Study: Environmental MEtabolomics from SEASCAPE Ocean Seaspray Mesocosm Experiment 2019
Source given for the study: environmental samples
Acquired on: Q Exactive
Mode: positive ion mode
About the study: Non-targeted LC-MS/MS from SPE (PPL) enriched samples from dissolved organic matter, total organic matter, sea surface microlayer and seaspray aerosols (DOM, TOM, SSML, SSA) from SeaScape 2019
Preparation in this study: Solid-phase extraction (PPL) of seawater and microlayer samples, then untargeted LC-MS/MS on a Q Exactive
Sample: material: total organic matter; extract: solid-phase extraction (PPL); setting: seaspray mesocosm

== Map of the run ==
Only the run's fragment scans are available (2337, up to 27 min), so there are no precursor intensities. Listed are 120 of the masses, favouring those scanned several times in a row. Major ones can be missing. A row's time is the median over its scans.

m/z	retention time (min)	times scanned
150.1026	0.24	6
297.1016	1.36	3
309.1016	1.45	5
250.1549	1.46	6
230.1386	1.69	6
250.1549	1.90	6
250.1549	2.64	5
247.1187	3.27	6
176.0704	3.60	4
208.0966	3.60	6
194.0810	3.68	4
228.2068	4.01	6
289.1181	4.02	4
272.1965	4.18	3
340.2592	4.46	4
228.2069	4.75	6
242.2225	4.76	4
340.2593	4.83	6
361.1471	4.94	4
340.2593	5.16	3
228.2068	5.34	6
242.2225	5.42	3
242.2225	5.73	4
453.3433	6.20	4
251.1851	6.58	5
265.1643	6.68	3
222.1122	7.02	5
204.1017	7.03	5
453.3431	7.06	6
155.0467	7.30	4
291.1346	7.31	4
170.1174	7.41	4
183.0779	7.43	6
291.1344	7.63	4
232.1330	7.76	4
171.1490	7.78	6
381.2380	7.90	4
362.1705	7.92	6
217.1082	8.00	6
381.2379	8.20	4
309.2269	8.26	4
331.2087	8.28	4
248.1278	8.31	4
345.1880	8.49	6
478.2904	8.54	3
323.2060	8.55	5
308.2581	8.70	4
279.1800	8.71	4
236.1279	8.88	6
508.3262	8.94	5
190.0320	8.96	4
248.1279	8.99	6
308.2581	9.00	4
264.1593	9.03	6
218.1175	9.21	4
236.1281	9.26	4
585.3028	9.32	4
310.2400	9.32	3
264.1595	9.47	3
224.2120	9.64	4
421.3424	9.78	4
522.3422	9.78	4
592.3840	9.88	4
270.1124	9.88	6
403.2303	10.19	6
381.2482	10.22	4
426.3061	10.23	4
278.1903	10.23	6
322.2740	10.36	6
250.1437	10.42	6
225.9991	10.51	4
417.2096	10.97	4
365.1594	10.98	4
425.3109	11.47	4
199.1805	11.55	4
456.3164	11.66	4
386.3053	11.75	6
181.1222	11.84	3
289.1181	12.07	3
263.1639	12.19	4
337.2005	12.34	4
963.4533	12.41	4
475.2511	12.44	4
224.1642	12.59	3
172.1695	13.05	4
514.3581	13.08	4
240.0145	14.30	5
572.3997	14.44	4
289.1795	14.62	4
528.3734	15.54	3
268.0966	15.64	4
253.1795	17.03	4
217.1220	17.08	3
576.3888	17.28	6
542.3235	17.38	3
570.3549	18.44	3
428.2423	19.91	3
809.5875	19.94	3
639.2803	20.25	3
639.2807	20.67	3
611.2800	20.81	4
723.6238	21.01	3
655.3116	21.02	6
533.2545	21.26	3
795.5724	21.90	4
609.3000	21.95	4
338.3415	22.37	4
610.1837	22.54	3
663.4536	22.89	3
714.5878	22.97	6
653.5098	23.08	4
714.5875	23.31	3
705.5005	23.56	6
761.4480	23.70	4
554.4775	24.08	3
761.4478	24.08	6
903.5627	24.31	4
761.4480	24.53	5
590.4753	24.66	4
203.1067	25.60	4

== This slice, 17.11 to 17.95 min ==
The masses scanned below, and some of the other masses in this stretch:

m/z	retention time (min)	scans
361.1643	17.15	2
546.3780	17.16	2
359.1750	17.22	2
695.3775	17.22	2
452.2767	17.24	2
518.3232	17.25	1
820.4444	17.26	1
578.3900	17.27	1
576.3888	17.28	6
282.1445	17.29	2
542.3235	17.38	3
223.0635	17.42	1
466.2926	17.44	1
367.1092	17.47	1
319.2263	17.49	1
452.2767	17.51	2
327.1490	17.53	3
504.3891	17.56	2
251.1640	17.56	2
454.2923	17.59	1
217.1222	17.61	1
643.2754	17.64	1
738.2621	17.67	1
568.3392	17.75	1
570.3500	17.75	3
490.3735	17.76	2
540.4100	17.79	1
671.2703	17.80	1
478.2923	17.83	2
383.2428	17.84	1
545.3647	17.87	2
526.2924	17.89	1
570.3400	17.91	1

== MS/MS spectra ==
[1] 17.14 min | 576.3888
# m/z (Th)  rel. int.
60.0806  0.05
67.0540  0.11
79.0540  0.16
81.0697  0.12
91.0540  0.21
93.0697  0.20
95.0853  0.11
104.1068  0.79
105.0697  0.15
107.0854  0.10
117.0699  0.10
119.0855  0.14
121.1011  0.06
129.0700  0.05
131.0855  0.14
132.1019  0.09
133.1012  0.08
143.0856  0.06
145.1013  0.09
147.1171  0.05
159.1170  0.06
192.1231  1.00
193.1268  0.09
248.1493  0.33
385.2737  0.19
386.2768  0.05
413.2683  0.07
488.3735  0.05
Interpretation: Ion formula probably C33H54NO7+. (p = 0.82).
Peaks: m/z 60.0806 C3H10N+; m/z 67.0540 C5H7+; m/z 79.0540 C6H7+; m/z 81.0697 C6H9+; m/z 91.0540 C7H7+; m/z 93.0697 C7H9+; m/z 95.0853 C7H11+; m/z 104.1068 C5H14NO+; m/z 105.0697 C8H9+; m/z 107.0854 C8H11+; m/z 117.0699 C9H9+; m/z 119.0855 C9H11+; m/z 121.1011 C9H13+; m/z 129.0700 C10H9+; m/z 131.0855 C10H11+; m/z 132.1019 C6H14NO2+; m/z 133.1012 C10H13+; m/z 143.0856 C11H11+; m/z 145.1013 C11H13+; m/z 147.1171 C11H15+; m/z 159.1170 C12H15+; m/z 192.1231 C8H18NO4+; m/z 248.1493 C11H22NO5+; m/z 385.2737 C25H37O3+; m/z 413.2683 C26H37O4+; m/z 488.3735 C30H50NO4+ (C3H4O3 lost)

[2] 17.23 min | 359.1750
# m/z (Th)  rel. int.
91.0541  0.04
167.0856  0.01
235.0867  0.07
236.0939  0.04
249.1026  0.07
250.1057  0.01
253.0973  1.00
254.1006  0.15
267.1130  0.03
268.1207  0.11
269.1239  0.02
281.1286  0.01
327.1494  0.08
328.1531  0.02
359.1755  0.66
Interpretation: Likely formula C23H22N2O2 ([M+H]+, ion C23H23N2O2+). (p = 0.88).
Peaks: m/z 91.0541 C7H7+; m/z 235.0867 C15H11N2O+; m/z 249.1026 C16H13N2O+; m/z 253.0973 C15H13N2O2+; m/z 268.1207 C16H16N2O2+•; m/z 327.1494 C22H19N2O+ (CH4O lost); m/z 359.1755 C23H23N2O2+ (precursor)

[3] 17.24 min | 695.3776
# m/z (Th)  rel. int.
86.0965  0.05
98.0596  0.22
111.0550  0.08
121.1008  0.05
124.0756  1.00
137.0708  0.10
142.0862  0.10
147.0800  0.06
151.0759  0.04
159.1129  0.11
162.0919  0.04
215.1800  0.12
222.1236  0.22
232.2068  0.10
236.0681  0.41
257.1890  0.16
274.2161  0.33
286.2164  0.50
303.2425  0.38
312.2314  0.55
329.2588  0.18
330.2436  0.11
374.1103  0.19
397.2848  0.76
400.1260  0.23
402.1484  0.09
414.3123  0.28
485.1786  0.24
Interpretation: Fragments with one fitting formula: 159.1129 C7H15N2O2+, 142.0862 C7H12NO2+, 137.0708 C7H9N2O+, 124.0756 C7H10NO+, 111.0550 C5H7N2O+, 98.0596 C5H8NO+, 86.0965 C5H12N+. Formula: undetermined. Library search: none.

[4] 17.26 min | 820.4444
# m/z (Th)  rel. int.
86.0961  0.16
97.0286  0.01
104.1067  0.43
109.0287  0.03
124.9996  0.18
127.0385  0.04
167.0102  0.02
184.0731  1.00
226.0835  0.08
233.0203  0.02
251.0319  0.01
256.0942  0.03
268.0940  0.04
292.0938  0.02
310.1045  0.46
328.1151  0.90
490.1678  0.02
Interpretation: Fragments with one fitting formula: 104.1067 C5H14NO+, 86.0961 C5H12N+. Often a marker: 104.1067 (choline); isomers are possible. Formula: undetermined. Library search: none.

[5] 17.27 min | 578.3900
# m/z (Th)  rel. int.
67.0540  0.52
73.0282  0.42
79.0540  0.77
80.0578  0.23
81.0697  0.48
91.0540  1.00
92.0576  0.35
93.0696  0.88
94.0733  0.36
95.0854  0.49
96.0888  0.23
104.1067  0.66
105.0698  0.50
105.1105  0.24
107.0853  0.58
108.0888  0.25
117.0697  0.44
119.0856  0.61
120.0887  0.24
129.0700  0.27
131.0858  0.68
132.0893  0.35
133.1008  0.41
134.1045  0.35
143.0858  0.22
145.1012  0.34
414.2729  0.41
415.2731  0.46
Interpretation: Fragments with one fitting formula: 145.1012 C11H13+, 143.0858 C11H11+, 133.1008 C10H13+, 131.0858 C10H11+, 129.0700 C10H9+, 119.0856 C9H11+, 117.0697 C9H9+, 107.0853 C8H11+, 105.0698 C8H9+, 104.1067 C5H14NO+, 95.0854 C7H11+, 93.0696 C7H9+, 91.0540 C7H7+, 81.0697 C6H9+, 79.0540 C6H7+, 73.0282 C3H5O2+, 67.0540 C5H7+. Often a marker: 104.1067 (choline), 91.0540 (benzyl or tropylium); isomers are possible. Formula: undetermined. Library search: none.

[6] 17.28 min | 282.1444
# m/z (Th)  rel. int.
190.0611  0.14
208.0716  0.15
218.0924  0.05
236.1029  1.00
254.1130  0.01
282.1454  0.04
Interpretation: Tentatively CCOC(=O)C(=CNc1cc(C)nn1C)C(=O)OCC (C13H19N3O4, [M+H]+). (p = 0.52).
Candidates for C13H19N3O4 [M+H]+, with the chance of each: CCOC(=O)C(=CNc1cc(C)nn1C)C(=O)OCC (52%); CCOC(=O)C(=CNc1ccnn1CC)C(=O)OCC (6%); CCOC(=O)Nc1cc(NC(=O)OCC)c(C)nc1C (5%); other (37%)
Peaks: m/z 208.0716 C9H10N3O3+ (C4H10O lost); m/z 218.0924 C11H12N3O2+; m/z 236.1029 C11H14N3O3+ (C2H6O lost); m/z 282.1454 C13H20N3O4+ (precursor)

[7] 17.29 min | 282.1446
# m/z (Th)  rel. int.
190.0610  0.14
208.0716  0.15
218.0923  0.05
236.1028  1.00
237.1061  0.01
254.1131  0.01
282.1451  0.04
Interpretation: Tentatively CCOC(=O)C(=CNc1cc(C)nn1C)C(=O)OCC (C13H19N3O4, [M+H]+). (p = 0.52).
Candidates for C13H19N3O4 [M+H]+, with the chance of each: CCOC(=O)C(=CNc1cc(C)nn1C)C(=O)OCC (52%); CCOC(=O)C(=CNc1ccnn1CC)C(=O)OCC (6%); CCOC(=O)Nc1cc(NC(=O)OCC)c(C)nc1C (5%); other (37%)
Peaks: m/z 208.0716 C9H10N3O3+ (C4H10O lost); m/z 218.0923 C11H12N3O2+; m/z 236.1028 C11H14N3O3+ (C2H6O lost); m/z 282.1451 C13H20N3O4+ (precursor)

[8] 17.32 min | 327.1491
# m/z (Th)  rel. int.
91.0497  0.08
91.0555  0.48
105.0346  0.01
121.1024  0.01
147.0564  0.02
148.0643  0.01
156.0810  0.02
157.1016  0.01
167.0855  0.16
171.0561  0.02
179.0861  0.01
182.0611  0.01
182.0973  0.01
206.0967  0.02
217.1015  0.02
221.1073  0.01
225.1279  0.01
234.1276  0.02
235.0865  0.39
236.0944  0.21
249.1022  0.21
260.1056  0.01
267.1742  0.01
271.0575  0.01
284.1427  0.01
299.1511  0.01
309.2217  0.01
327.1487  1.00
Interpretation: Neutral losses: C6H6 to 249.1022. Fragments with one fitting formula: 156.0810 C11H10N+. Candidate ion formulas, none certain: C19H20FN2O2+ 0.20. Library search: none.

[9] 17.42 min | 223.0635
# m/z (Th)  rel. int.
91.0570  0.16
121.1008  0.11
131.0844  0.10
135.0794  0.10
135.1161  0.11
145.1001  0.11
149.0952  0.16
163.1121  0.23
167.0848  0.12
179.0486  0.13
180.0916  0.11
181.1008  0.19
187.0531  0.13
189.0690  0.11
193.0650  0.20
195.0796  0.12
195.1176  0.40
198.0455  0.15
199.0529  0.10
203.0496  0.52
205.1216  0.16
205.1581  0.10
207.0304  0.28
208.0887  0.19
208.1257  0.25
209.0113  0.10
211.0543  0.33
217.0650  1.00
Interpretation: Formula: undetermined. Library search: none.

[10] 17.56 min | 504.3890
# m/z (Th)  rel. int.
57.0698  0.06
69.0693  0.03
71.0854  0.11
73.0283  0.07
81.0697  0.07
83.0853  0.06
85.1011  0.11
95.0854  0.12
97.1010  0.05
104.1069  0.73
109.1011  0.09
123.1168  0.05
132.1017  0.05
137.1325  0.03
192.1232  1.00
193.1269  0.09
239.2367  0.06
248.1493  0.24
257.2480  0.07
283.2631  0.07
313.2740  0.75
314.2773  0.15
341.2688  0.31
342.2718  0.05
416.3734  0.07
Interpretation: Candidate ion formulas, none certain: C27H54NO7+ 0.82. Assuming C27H54NO7+: peaks explained: 416.3734 C24H50NO4+, 341.2688 C20H37O4+, 313.2740 C19H37O3+, 283.2631 C18H35O2+, 257.2480 C16H33O2+, 248.1493 C11H22NO5+, 239.2367 C16H31O+, 192.1232 C8H18NO4+, 123.1168 C9H15+, 109.1011 C8H13+, 97.1010 C7H13+, 95.0854 C7H11+, 85.1011 C6H13+, 83.0853 C6H11+, 81.0697 C6H9+, 73.0283 C3H5O2+, 71.0854 C5H11+, 57.0698 C4H9+. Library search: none.

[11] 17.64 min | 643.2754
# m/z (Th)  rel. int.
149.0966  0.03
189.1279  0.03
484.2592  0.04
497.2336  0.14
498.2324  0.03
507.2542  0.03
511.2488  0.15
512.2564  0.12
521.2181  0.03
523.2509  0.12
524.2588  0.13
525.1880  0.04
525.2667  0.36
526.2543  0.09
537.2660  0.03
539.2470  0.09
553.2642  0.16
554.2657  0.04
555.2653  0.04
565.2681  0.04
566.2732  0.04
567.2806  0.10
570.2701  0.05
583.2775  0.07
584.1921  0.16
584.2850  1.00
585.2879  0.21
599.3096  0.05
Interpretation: Ion formula probably C35H39N4O8+. A better scan would help confirm this.

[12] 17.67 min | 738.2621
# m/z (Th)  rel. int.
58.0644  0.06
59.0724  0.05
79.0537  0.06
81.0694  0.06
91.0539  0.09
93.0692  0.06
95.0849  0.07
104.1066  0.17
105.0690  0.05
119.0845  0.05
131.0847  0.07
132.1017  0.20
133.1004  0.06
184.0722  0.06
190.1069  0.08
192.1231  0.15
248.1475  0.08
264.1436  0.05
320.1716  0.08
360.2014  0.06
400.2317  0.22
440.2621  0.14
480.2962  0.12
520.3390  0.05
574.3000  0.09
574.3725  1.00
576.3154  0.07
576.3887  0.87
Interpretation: Fragments with one fitting formula: 132.1017 C6H14NO2+, 104.1066 C5H14NO+, 95.0849 C7H11+, 93.0692 C7H9+, 91.0539 C7H7+, 81.0694 C6H9+, 79.0537 C6H7+. Often a marker: 104.1066 (choline); isomers are possible. Formula: undetermined. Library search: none.

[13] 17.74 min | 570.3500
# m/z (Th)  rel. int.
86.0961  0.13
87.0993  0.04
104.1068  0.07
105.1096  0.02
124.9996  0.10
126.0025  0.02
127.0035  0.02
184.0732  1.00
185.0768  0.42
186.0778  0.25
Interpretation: Fragments with one fitting formula: 104.1068 C5H14NO+, 86.0961 C5H12N+. Formula: undetermined. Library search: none.

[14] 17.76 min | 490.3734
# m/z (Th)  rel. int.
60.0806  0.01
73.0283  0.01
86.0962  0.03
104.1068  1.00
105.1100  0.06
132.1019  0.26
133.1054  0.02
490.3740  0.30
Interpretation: Likely LDGCC 16:0, CCCCCCCCCCCCCCCC(=O)OCC(O)COC(OCC[N+](C)(C)C)C(=O)[O-] or a close isomer (C26H51NO7, [M+H]+). (p = 0.84).
Peaks: m/z 104.1068 C5H14NO+; m/z 132.1019 C6H14NO2+; m/z 490.3740 C26H52NO7+ (precursor)

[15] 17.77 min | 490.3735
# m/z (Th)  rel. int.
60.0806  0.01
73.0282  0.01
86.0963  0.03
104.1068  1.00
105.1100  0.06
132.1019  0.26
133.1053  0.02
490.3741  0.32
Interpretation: Likely LDGCC 16:0, CCCCCCCCCCCCCCCC(=O)OCC(O)COC(OCC[N+](C)(C)C)C(=O)[O-] or a close isomer (C26H51NO7, [M+H]+). (p = 0.84).
Peaks: m/z 104.1068 C5H14NO+; m/z 132.1019 C6H14NO2+; m/z 490.3741 C26H52NO7+ (precursor)

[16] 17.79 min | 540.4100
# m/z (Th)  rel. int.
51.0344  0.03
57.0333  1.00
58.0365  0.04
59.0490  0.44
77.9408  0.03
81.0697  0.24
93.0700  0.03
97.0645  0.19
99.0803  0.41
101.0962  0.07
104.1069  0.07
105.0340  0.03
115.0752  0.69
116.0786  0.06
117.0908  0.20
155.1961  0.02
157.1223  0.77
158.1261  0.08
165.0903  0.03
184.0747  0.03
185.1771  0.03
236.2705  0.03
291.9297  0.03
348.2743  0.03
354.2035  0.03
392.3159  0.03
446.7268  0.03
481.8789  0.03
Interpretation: Likely formula C27H54O9 ([M+NH4]+, ion C27H58NO9+). (p = 0.89). Likely class: Organooxygen compounds.
Candidates for C27H54O9 [M+NH4]+, with the chance of each: C=CCOCC(C)OCC(C)OCC(C)OCC(C)OCC(C)OCC(C)OCC(C)OCC(C)O (in silico) (19%); C=CCOC(C)COC(C)COC(C)COC(C)COC(C)COC(C)COC(C)COC(C)CO (in silico) (3%); other (78%)
Peaks: m/z 57.0333 C3H5O+; m/z 59.0490 C3H7O+; m/z 81.0697 C6H9+; m/z 97.0645 C6H9O+; m/z 99.0803 C6H11O+; m/z 101.0962 C6H13O+; m/z 115.0752 C6H11O2+; m/z 117.0908 C6H13O2+; m/z 157.1223 C9H17O2+

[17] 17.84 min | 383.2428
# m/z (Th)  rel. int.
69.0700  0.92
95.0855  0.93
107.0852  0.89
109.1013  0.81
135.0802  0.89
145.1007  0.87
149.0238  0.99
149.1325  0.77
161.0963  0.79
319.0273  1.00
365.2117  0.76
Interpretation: Ion formula probably C21H35O6+. A better scan would help confirm this. (p = 0.76).
Peaks: m/z 69.0700 C5H9+; m/z 95.0855 C7H11+; m/z 107.0852 C8H11+; m/z 109.1013 C8H13+; m/z 135.0802 C9H11O+; m/z 145.1007 C11H13+; m/z 149.0238 C8H5O3+; m/z 149.1325 C11H17+; m/z 161.0963 C11H13O+

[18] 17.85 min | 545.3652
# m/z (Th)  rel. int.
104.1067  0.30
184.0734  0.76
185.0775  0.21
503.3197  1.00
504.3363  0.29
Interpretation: Elutes with scan 16, and the two masses fit one molecule, C27H54O9, as [M+NH4]+ there and [M+Na]+ here. From this scan alone: Neutral losses: C3H6 to 503.3197. Fragments with one fitting formula: 104.1067 C5H14NO+. Often a marker: 104.1067 (choline); isomers are possible. Formula: undetermined. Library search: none.

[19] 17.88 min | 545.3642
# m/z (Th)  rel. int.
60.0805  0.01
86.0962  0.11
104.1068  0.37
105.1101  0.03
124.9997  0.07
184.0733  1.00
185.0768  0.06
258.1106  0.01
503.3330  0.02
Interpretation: Appears at about the same time as scan 16, and the two masses fit one molecule, C27H54O9, as [M+NH4]+ there and [M+Na]+ here. From this scan alone: Fragments with one fitting formula: 104.1068 C5H14NO+, 86.0962 C5H12N+. Often a marker: 104.1068 (choline); isomers are possible. Formula: undetermined. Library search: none.

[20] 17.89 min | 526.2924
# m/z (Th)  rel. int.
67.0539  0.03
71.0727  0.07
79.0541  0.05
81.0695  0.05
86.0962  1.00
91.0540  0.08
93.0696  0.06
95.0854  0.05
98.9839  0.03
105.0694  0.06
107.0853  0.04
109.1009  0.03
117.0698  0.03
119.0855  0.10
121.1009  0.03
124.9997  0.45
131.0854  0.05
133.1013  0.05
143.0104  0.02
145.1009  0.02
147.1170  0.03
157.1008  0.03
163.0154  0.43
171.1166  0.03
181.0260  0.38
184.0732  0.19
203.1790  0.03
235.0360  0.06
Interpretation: Ion formula probably C27H45NO7P+. (p = 0.78). Likely class: Glycerophospholipids.
Peaks: m/z 79.0541 C6H7+; m/z 81.0695 C6H9+; m/z 86.0962 C5H12N+; m/z 91.0540 C7H7+; m/z 93.0696 C7H9+; m/z 95.0854 C7H11+; m/z 105.0694 C8H9+; m/z 107.0853 C8H11+; m/z 119.0855 C9H11+; m/z 124.9997 C2H6O4P+; m/z 131.0854 C10H11+; m/z 133.1013 C10H13+; m/z 163.0154 C5H8O4P+; m/z 181.0260 C5H10O5P+; m/z 184.0732 C5H15NO4P+; m/z 235.0360 C8H12O6P+

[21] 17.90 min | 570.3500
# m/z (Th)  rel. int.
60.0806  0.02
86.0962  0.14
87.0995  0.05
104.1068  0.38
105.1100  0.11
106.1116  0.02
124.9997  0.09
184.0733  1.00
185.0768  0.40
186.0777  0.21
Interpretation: Fragments with one fitting formula: 104.1068 C5H14NO+, 86.0962 C5H12N+. Often a marker: 104.1068 (choline); isomers are possible. Formula: undetermined. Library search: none.

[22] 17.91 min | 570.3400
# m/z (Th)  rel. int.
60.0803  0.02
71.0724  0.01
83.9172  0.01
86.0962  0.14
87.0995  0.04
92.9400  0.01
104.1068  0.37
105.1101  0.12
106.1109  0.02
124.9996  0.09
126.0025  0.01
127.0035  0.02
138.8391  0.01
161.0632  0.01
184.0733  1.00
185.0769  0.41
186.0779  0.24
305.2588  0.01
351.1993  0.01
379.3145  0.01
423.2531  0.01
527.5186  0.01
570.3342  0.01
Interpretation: Fragments with one fitting formula: 104.1068 C5H14NO+, 86.0962 C5H12N+. Often a marker: 104.1068 (choline); isomers are possible. Formula: undetermined. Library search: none.

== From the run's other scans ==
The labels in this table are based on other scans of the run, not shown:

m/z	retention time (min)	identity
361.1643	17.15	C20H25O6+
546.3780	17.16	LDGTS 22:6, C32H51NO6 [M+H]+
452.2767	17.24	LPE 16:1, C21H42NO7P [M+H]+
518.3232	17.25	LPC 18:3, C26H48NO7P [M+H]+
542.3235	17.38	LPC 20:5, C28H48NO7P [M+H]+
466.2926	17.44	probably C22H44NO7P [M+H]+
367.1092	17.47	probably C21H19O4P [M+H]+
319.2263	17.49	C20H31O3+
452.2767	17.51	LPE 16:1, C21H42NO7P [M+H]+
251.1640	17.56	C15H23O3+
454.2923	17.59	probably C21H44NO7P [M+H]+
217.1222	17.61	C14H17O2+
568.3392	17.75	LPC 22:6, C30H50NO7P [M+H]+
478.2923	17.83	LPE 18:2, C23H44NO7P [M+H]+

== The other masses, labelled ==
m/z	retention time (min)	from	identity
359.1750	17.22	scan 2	probably C23H22N2O2 [M+H]+
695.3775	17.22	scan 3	unassigned
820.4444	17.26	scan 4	unassigned
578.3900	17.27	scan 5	unassigned
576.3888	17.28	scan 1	tentatively C33H54NO7+
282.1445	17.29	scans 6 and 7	tentatively CCOC(=O)C(=CNc1cc(C)nn1C)C(=O)OCC, C13H19N3O4 [M+H]+
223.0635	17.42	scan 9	unassigned
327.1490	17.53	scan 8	unassigned
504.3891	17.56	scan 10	unassigned
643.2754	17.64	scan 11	tentatively C35H39N4O8+
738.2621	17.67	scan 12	unassigned
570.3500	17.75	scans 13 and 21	unassigned
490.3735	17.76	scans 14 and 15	likely LDGCC 16:0 or an isomer, C26H51NO7 [M+H]+
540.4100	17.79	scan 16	probably C27H54O9 [M+NH4]+
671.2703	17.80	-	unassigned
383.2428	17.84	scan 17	tentatively C21H35O6+
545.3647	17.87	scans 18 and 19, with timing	probably [M+Na]+ of the molecule that gives 540.4100 (C27H54O9)
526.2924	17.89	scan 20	tentatively C27H45NO7P+
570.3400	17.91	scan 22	unassigned

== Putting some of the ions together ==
- At 17.79 min, 2 masses probably come from one molecule, C27H54O9: 540.4100 [M+NH4]+ and 545.3647 [M+Na]+.